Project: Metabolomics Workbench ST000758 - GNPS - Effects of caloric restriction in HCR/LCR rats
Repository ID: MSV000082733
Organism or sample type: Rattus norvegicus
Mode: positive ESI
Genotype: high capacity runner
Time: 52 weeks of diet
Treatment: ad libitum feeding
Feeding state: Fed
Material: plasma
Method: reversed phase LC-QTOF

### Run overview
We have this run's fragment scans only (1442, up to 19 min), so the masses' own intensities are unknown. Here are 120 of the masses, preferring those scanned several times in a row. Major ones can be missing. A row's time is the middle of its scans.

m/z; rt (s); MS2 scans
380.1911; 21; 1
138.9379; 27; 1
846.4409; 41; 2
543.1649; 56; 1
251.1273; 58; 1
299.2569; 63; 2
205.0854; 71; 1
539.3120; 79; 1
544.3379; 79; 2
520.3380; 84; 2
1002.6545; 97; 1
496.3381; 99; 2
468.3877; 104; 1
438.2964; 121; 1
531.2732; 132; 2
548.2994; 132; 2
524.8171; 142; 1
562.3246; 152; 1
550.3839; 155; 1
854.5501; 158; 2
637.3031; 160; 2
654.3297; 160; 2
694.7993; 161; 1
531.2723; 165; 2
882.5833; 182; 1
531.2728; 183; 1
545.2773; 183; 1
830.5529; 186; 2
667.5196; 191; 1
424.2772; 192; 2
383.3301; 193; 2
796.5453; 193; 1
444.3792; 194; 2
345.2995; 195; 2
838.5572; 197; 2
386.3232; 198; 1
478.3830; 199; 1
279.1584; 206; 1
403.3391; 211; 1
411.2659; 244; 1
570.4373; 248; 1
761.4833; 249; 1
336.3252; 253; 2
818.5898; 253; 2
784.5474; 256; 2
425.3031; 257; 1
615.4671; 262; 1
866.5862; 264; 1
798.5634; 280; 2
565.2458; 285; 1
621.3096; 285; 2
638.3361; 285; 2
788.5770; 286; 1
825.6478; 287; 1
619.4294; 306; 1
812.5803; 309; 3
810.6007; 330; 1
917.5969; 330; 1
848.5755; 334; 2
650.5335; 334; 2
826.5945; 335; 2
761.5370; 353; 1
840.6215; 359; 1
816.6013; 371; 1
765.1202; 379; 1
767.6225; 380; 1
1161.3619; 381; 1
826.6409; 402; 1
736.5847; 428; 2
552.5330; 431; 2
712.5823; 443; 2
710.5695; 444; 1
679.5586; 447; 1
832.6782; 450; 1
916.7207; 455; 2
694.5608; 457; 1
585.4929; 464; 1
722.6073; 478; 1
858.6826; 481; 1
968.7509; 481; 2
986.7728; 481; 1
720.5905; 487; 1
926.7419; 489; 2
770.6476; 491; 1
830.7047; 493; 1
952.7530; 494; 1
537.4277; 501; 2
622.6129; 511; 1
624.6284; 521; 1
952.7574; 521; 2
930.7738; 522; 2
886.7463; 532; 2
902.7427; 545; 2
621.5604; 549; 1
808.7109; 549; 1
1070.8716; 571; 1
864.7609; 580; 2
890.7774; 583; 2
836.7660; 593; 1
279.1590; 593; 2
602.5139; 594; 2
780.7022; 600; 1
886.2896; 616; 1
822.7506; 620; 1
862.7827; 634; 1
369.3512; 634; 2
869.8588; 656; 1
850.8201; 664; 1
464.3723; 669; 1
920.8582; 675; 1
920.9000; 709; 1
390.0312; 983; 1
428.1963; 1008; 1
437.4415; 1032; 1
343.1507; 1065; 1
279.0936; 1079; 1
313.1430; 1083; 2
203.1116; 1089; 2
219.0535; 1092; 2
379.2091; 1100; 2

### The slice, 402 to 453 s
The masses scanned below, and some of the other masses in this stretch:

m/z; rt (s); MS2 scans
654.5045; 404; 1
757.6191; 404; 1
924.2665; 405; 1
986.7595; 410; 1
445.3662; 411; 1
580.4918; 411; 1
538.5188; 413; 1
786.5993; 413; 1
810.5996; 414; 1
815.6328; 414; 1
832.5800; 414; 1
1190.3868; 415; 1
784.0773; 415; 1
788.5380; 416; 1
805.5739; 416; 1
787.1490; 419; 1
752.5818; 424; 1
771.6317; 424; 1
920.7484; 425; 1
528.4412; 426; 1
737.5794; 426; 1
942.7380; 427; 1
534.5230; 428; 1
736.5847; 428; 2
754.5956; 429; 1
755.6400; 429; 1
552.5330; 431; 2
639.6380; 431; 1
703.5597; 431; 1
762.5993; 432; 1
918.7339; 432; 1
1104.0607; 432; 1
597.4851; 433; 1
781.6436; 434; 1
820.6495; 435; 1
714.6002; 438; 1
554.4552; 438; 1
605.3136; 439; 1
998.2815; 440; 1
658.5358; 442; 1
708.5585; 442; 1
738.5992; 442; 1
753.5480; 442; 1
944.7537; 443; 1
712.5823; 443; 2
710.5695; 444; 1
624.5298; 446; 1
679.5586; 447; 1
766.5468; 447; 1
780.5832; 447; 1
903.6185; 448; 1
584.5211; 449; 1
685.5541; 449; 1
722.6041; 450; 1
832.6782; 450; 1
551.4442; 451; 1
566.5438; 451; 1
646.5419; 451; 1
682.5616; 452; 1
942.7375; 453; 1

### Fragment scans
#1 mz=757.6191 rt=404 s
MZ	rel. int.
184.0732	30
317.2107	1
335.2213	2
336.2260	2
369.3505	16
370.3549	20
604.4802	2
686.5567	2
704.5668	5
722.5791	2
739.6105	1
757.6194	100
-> [M+H]+ of SM 38:2;O2, C43H85N2O6P (rule-based lipid annotation). Only the total of carbons and double bonds is known.
Peaks:
- m/z 184.0732 C5H15NO4P+
- m/z 317.2107 C20H29O3+
- m/z 369.3505 C27H45+
- m/z 739.6105 C43H84N2O5P+ loss of H2O
- m/z 757.6194 C43H86N2O6P+ precursor

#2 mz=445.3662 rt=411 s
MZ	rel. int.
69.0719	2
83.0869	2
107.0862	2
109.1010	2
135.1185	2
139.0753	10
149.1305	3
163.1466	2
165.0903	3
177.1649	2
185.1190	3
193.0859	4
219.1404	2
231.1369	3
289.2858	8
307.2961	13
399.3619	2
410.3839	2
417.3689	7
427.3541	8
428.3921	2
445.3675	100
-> The ion is C29H49O3+. This scan alone may not settle the call.

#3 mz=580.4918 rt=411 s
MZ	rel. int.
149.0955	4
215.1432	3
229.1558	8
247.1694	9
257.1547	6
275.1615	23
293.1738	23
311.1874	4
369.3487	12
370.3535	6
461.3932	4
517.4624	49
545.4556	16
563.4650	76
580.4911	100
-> Ion C35H66NO5+, likely [M+NH4]+ of C35H62O5; structure open.
Peaks:
- m/z 149.0955 C10H13O+
- m/z 215.1432 C15H19O+
- m/z 247.1694 C16H23O2+
- m/z 257.1547 C17H21O2+
- m/z 293.1738 C17H25O4+
- m/z 517.4624 C34H61O3+ loss of CH5NO2
- m/z 545.4556 C35H61O4+ loss of H2O + NH3
- m/z 563.4650 C35H63O5+ loss of NH3
- m/z 580.4911 C35H66NO5+ precursor

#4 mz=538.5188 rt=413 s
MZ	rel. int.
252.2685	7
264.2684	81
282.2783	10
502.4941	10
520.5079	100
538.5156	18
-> [M+H]+ of Cer 18:1;O2/16:0, C34H67NO3 (rule-based lipid annotation).
Peaks:
- m/z 252.2685 C17H34N+
- m/z 264.2684 C18H34N+
- m/z 282.2783 C18H36NO+
- m/z 520.5079 C34H66NO2+ loss of H2O
- m/z 538.5156 C34H68NO3+ precursor

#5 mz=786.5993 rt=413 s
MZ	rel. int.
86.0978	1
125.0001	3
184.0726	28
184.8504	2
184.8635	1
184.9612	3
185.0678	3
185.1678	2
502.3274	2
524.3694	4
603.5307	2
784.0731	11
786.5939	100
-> Fragments are those of a phosphatidylcholine. Mass fits PC 36:2, C44H84NO8P, as [M+H]+. Only the total of carbons and double bonds is known.
Peaks:
- m/z 125.0001 C2H6O4P+
- m/z 184.0726 C5H15NO4P+
- m/z 185.0678 C8H11NO4+•
- m/z 502.3274 C26H49NO6P+
- m/z 524.3694 C26H55NO7P+
- m/z 603.5307 C39H71O4+
- m/z 786.5939 C44H85NO8P+ precursor

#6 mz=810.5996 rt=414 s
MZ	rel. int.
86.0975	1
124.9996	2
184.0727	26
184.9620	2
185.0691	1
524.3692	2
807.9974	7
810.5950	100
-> phosphatidylcholine; PC 38:4; C46H84NO8P; [M+H]+.
Peaks:
- m/z 124.9996 C2H6O4P+
- m/z 184.0727 C5H15NO4P+
- m/z 524.3692 C26H55NO7P+
- m/z 810.5950 C46H85NO8P+ precursor

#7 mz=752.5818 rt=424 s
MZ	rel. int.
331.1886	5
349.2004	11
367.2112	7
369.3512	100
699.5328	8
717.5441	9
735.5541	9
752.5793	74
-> Ion C47H78NO6+, likely [M+NH4]+ of C47H74O6; structure open. Class: Steroids and steroid derivatives.
Peaks:
- m/z 331.1886 C20H27O4+
- m/z 349.2004 C20H29O5+
- m/z 367.2112 C20H31O6+
- m/z 369.3512 C27H45+
- m/z 699.5328 C47H71O4+ loss of 2 H2O + NH3
- m/z 717.5441 C47H73O5+ loss of H2O + NH3
- m/z 735.5541 C47H75O6+ loss of NH3
- m/z 752.5793 C47H78NO6+ precursor

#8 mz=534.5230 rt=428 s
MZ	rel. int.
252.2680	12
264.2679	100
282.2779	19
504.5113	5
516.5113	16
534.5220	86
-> The ion is C35H68NO2+. Class: Sphingolipids.
Peaks:
- m/z 252.2680 C17H34N+
- m/z 264.2679 C18H34N+
- m/z 282.2779 C18H36NO+
- m/z 504.5113 C34H66NO+ loss of CH2O
- m/z 516.5113 C35H66NO+ loss of H2O
- m/z 534.5220 C35H68NO2+ precursor

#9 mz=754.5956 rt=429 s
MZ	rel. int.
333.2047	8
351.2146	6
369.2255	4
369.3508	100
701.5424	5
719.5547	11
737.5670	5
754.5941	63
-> Ion C47H80NO6+, likely [M+NH4]+ of C47H76O6; structure open. Class: Steroids and steroid derivatives.
Possible structures for C47H76O6 [M+NH4]+ (probability):
- 0.09 CCCCCC(C=CC1C2CC(OO2)C1CC=CCCCC(=O)OC1CCC2(C)C(=CCC3C2CCC2(C)C(C(C)CCCC(C)C)CCC32)C1)OO
- 0.08 CCCCCC(O)C=CC1C(=O)CC(O)C1CC(=O)CCCCC(=O)OC1CCC2(C)C(=CCC3C2CCC2(C)C(C(C)CCCC(C)C)CCC32)C1 (in silico)
- 0.06 CCCCCC=CCC(C=CC1C2CC(OO2)C1CCCC(=O)OC1CCC2(C)C(=CCC3C2CCC2(C)C(C(C)CCCC(C)C)CCC32)C1)OO
- 0.04 CCCCCC=CC=CC1CC(C(CC=CCCCC(=O)OC2CCC3(C)C(=CCC4C3CCC3(C)C(C(C)CCCC(C)C)CCC43)C2)OO)OO1
- 0.73 something else
Peaks:
- m/z 333.2047 C20H29O4+
- m/z 351.2146 C20H31O5+
- m/z 369.2255 C20H33O6+
- m/z 369.3508 C27H45+
- m/z 737.5670 C47H77O6+ loss of NH3
- m/z 754.5941 C47H80NO6+ precursor

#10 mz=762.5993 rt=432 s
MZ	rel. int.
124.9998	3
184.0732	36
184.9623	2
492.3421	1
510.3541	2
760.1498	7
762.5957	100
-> PC 34:0, C42H84NO8P, [M+H]+; phosphatidylcholine by its class-specific fragments. Sum composition; the individual chains are not resolved.
Peaks:
- m/z 124.9998 C2H6O4P+
- m/z 184.0732 C5H15NO4P+
- m/z 492.3421 C25H51NO6P+
- m/z 510.3541 C25H53NO7P+
- m/z 762.5957 C42H85NO8P+ precursor

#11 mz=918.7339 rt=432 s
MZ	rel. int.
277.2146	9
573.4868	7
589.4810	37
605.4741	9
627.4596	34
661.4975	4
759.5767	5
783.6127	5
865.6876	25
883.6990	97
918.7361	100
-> Ion formula probably C55H100NO9+.
Peaks:
- m/z 277.2146 C18H29O2+
- m/z 573.4868 C37H65O4+
- m/z 589.4810 C37H65O5+
- m/z 605.4741 C37H65O6+
- m/z 759.5767 C46H79O8+
- m/z 865.6876 C55H93O7+ loss of 2 H2O + NH3
- m/z 883.6990 C55H95O8+ loss of H2O + NH3
- m/z 918.7361 C55H100NO9+ precursor

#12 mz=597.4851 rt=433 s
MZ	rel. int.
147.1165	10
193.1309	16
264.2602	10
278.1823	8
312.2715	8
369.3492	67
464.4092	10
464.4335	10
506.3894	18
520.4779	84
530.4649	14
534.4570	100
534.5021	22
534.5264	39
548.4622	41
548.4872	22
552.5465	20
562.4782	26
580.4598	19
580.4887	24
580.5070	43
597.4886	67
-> Neutral losses: NH3 to 580.4598. Low-mass fragments fit 147.1165 C11H15+.

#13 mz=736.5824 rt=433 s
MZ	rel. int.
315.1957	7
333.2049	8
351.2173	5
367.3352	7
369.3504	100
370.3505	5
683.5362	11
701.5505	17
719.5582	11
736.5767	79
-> Neutral losses: NH3 to 719.5582, H2O + NH3 to 701.5505. Formula candidates: C42H78N3O7+, score 0.55; C47H78NO5+, score 0.33. If right, neutral C42H74N2O7, [M+NH4]+. If C42H78N3O7+: fragment formulas: 719.5582 C42H75N2O7+, 701.5505 C42H73N2O6+, 683.5362 C42H71N2O5+, 369.3504 C27H45+, 367.3352 C27H43+, 351.2173 C20H31O5+, 333.2049 C20H29O4+, 315.1957 C20H27O3+.

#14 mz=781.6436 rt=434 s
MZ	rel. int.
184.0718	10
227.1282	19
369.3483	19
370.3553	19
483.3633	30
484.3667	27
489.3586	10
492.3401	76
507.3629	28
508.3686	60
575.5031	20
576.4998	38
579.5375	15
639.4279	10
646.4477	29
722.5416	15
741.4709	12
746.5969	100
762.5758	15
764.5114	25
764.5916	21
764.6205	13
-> Neutral losses: NH3 to 764.6205.

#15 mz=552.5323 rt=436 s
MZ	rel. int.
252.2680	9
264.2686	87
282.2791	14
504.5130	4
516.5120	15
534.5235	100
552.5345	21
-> Level 3: Cer 18:1;O2/17:0 | C35H69NO3 | [M+H]+.
Peaks:
- m/z 252.2680 C17H34N+
- m/z 264.2686 C18H34N+
- m/z 282.2791 C18H36NO+
- m/z 504.5130 C34H66NO+ loss of CH4O2
- m/z 516.5120 C35H66NO+ loss of 2 H2O
- m/z 534.5235 C35H68NO2+ loss of H2O
- m/z 552.5345 C35H70NO3+ precursor

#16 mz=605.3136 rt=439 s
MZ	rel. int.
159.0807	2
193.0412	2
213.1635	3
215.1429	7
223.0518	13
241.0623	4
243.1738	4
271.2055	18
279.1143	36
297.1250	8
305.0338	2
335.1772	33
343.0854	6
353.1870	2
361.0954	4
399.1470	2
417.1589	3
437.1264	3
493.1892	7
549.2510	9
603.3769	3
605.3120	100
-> Tentative: Bis (2,4-di-tert-butylphenyl) pentaerythritol diphosphite (C33H50O6P2, [M+H]+), c1c(C(C)(C)C)ccc(OP2OCC3(CO2)COP(Oc2ccc(C(C)(C)C)cc2C(C)(C)C)OC3)c1C(C)(C)C, or a close isomer.
Peaks:
- m/z 159.0807 C11H11O+
- m/z 213.1635 C16H21+
- m/z 215.1429 C15H19O+
- m/z 223.0518 C11H12O3P+
- m/z 243.1738 C17H23O+
- m/z 271.2055 C19H27O+
- m/z 279.1143 C15H20O3P+
- m/z 335.1772 C19H28O3P+
- m/z 605.3120 C33H51O6P2+ precursor

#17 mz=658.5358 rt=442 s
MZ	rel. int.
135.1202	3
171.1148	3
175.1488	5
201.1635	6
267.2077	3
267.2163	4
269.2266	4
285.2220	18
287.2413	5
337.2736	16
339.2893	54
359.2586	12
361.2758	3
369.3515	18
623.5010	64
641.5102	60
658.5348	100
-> The fragments point to diacylglycerol: DG 18:1_20:5, C41H68O5, [M+NH4]+. Chain lengths come from the fragments; sn-positions and double-bond positions are open.
Peaks:
- m/z 175.1488 C13H19+
- m/z 201.1635 C15H21+
- m/z 269.2266 C20H29+
- m/z 285.2220 C20H29O+
- m/z 337.2736 C21H37O3+
- m/z 339.2893 C21H39O3+
- m/z 359.2586 C23H35O3+
- m/z 369.3515 C27H45+
- m/z 623.5010 C41H67O4+ loss of H2O + NH3
- m/z 641.5102 C41H69O5+ loss of NH3
- m/z 658.5348 C41H72NO5+ precursor

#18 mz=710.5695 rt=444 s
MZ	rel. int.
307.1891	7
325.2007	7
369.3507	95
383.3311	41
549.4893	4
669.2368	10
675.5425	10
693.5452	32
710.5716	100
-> Ion C45H76NO5+, likely [M+NH4]+ of C45H72O5; structure open. Class: Steroids and steroid derivatives.
Peaks:
- m/z 307.1891 C18H27O4+
- m/z 325.2007 C18H29O5+
- m/z 369.3507 C27H45+
- m/z 383.3311 C27H43O+
- m/z 549.4893 C35H65O4+
- m/z 693.5452 C45H73O5+ loss of NH3
- m/z 710.5716 C45H76NO5+ precursor

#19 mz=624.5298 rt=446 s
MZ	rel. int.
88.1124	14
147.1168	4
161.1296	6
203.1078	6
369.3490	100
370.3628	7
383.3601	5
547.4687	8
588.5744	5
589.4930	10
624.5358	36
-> Neutral losses: H2O + NH3 to 589.4930. Low-mass fragments fit 88.1124 C5H14N+.

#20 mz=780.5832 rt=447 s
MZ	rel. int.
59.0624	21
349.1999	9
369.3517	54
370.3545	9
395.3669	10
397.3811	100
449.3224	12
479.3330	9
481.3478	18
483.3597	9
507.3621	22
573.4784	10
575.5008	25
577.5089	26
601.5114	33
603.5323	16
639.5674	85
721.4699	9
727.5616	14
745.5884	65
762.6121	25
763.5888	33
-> Neutral losses: C2H8NO4P to 639.5674, C8H13NO5 to 577.5089.

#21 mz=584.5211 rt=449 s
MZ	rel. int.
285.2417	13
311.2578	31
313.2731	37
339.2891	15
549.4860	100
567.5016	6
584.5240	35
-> DG 32:1, C35H66O5, [M+NH4]+; diacylglycerol by its class-specific fragments. Only the total of carbons and double bonds is known.
Peaks:
- m/z 285.2417 C17H33O3+
- m/z 311.2578 C19H35O3+
- m/z 313.2731 C19H37O3+
- m/z 339.2891 C21H39O3+
- m/z 549.4860 C35H65O4+ loss of H2O + NH3
- m/z 567.5016 C35H67O5+ loss of NH3
- m/z 584.5240 C35H70NO5+ precursor

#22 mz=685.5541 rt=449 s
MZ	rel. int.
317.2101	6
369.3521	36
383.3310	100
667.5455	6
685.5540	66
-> Ion formula probably C47H73O3+. This ion alone may not settle the call.
Peaks:
- m/z 317.2101 C20H29O3+
- m/z 369.3521 C27H45+
- m/z 383.3310 C27H43O+
- m/z 667.5455 C47H71O2+ loss of H2O
- m/z 685.5540 C47H73O3+ precursor

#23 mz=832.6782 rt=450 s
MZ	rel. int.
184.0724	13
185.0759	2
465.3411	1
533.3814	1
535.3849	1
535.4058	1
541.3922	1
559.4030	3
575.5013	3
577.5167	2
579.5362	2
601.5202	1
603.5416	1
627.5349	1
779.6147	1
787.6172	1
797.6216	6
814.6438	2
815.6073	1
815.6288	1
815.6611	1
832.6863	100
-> [M+H]+ of PC 39:0, C47H94NO8P (rule-based lipid annotation). Sum composition; the individual chains are not resolved.
Peaks:
- m/z 184.0724 C5H15NO4P+
- m/z 577.5167 C37H69O4+
- m/z 579.5362 C37H71O4+
- m/z 787.6172 C45H88O8P+ loss of C2H7N
- m/z 832.6863 C47H95NO8P+ precursor

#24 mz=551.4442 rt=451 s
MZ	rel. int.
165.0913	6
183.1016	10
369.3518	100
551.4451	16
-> Likely the lipid CE 10:3;O (C37H58O3, [M+H]+).
Peaks:
- m/z 165.0913 C10H13O2+
- m/z 183.1016 C10H15O3+
- m/z 369.3518 C27H45+
- m/z 551.4451 C37H59O3+ precursor

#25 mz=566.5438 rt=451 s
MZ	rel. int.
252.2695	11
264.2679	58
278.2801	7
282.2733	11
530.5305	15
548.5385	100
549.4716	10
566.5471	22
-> A weak lead: Cer 36:1;O2, C36H71NO3, [M+H]+.
Peaks:
- m/z 252.2695 C17H34N+
- m/z 264.2679 C18H34N+
- m/z 530.5305 C36H68NO+ loss of 2 H2O
- m/z 548.5385 C36H70NO2+ loss of H2O
- m/z 566.5471 C36H72NO3+ precursor

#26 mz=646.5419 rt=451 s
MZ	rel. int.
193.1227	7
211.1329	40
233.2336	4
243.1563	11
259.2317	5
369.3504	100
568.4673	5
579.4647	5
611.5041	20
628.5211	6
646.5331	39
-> Ion C40H72NO5+, likely [M+NH4]+ of C40H68O5; structure open.
Peaks:
- m/z 193.1227 C12H17O2+
- m/z 211.1329 C12H19O3+
- m/z 369.3504 C27H45+
- m/z 611.5041 C40H67O4+ loss of H2O + NH3
- m/z 646.5331 C40H72NO5+ precursor

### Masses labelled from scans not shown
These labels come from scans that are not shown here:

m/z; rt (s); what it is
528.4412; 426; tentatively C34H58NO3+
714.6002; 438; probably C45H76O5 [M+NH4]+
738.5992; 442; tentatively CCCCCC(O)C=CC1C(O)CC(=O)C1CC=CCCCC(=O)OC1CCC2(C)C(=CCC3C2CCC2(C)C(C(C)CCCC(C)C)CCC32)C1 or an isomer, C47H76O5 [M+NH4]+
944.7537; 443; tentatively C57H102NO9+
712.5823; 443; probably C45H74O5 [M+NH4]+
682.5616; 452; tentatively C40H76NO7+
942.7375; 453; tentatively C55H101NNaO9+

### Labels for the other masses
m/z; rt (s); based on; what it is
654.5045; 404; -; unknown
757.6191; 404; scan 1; SM 38:2;O2, C43H85N2O6P [M+H]+
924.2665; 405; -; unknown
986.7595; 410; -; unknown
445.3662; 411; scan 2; probably C29H49O3+
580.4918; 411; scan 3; probably C35H62O5 [M+NH4]+
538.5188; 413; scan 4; Cer 18:1;O2/16:0, C34H67NO3 [M+H]+
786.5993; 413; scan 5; PC 36:2, C44H84NO8P [M+H]+
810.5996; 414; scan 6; PC 38:4, C46H84NO8P [M+H]+
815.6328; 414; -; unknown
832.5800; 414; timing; probably [M+Na]+ of the molecule that gives 810.5996 (PC 38:4)
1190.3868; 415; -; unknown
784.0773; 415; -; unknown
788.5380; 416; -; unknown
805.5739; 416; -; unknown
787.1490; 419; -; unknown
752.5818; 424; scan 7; probably C47H74O6 [M+NH4]+
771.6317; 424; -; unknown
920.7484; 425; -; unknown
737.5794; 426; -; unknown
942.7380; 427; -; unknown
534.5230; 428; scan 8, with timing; probably [M+H-H2O]+ of the molecule that gives 552.5330 (Cer 18:1;O2/17:0)
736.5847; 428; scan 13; unknown
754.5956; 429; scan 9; probably C47H76O6 [M+NH4]+
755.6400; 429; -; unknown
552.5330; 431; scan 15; Cer 18:1;O2/17:0, C35H69NO3 [M+H]+
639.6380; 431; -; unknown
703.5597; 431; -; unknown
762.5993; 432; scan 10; PC 34:0, C42H84NO8P [M+H]+
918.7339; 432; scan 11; tentatively C55H100NO9+
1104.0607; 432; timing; probably [2M+H]+ of the molecule that gives 552.5330 (Cer 18:1;O2/17:0)
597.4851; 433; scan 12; unknown
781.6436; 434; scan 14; unknown
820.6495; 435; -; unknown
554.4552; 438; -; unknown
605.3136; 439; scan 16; tentatively Bis (2,4-di-tert-butylphenyl) pentaerythritol diphosphite or an isomer, C33H50O6P2 [M+H]+, usually a lab contaminant
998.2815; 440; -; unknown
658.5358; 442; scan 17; DG 18:1_20:5, C41H68O5 [M+NH4]+
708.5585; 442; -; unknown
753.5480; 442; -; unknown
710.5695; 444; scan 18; probably C45H72O5 [M+NH4]+
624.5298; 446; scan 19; unknown
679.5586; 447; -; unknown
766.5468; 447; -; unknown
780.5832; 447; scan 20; unknown
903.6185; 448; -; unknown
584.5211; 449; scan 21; DG 32:1, C35H66O5 [M+NH4]+
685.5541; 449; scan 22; tentatively C47H73O3+
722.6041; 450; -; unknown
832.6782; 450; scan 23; PC 39:0, C47H94NO8P [M+H]+
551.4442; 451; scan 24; likely CE 10:3;O, C37H58O3 [M+H]+
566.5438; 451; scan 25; tentatively Cer 36:1;O2, C36H71NO3 [M+H]+
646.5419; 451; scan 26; probably C40H68O5 [M+NH4]+

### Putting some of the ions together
- At 414 s, 2 masses probably come from one molecule, PC 38:4 (C46H84NO8P): 810.5996 [M+H]+ and 832.5800 [M+Na]+.
- At 431 s, 3 masses probably come from one molecule, Cer 18:1;O2/17:0 (C35H69NO3): 552.5330 [M+H]+, 534.5230 [M+H-H2O]+ and 1104.0607 [2M+H]+.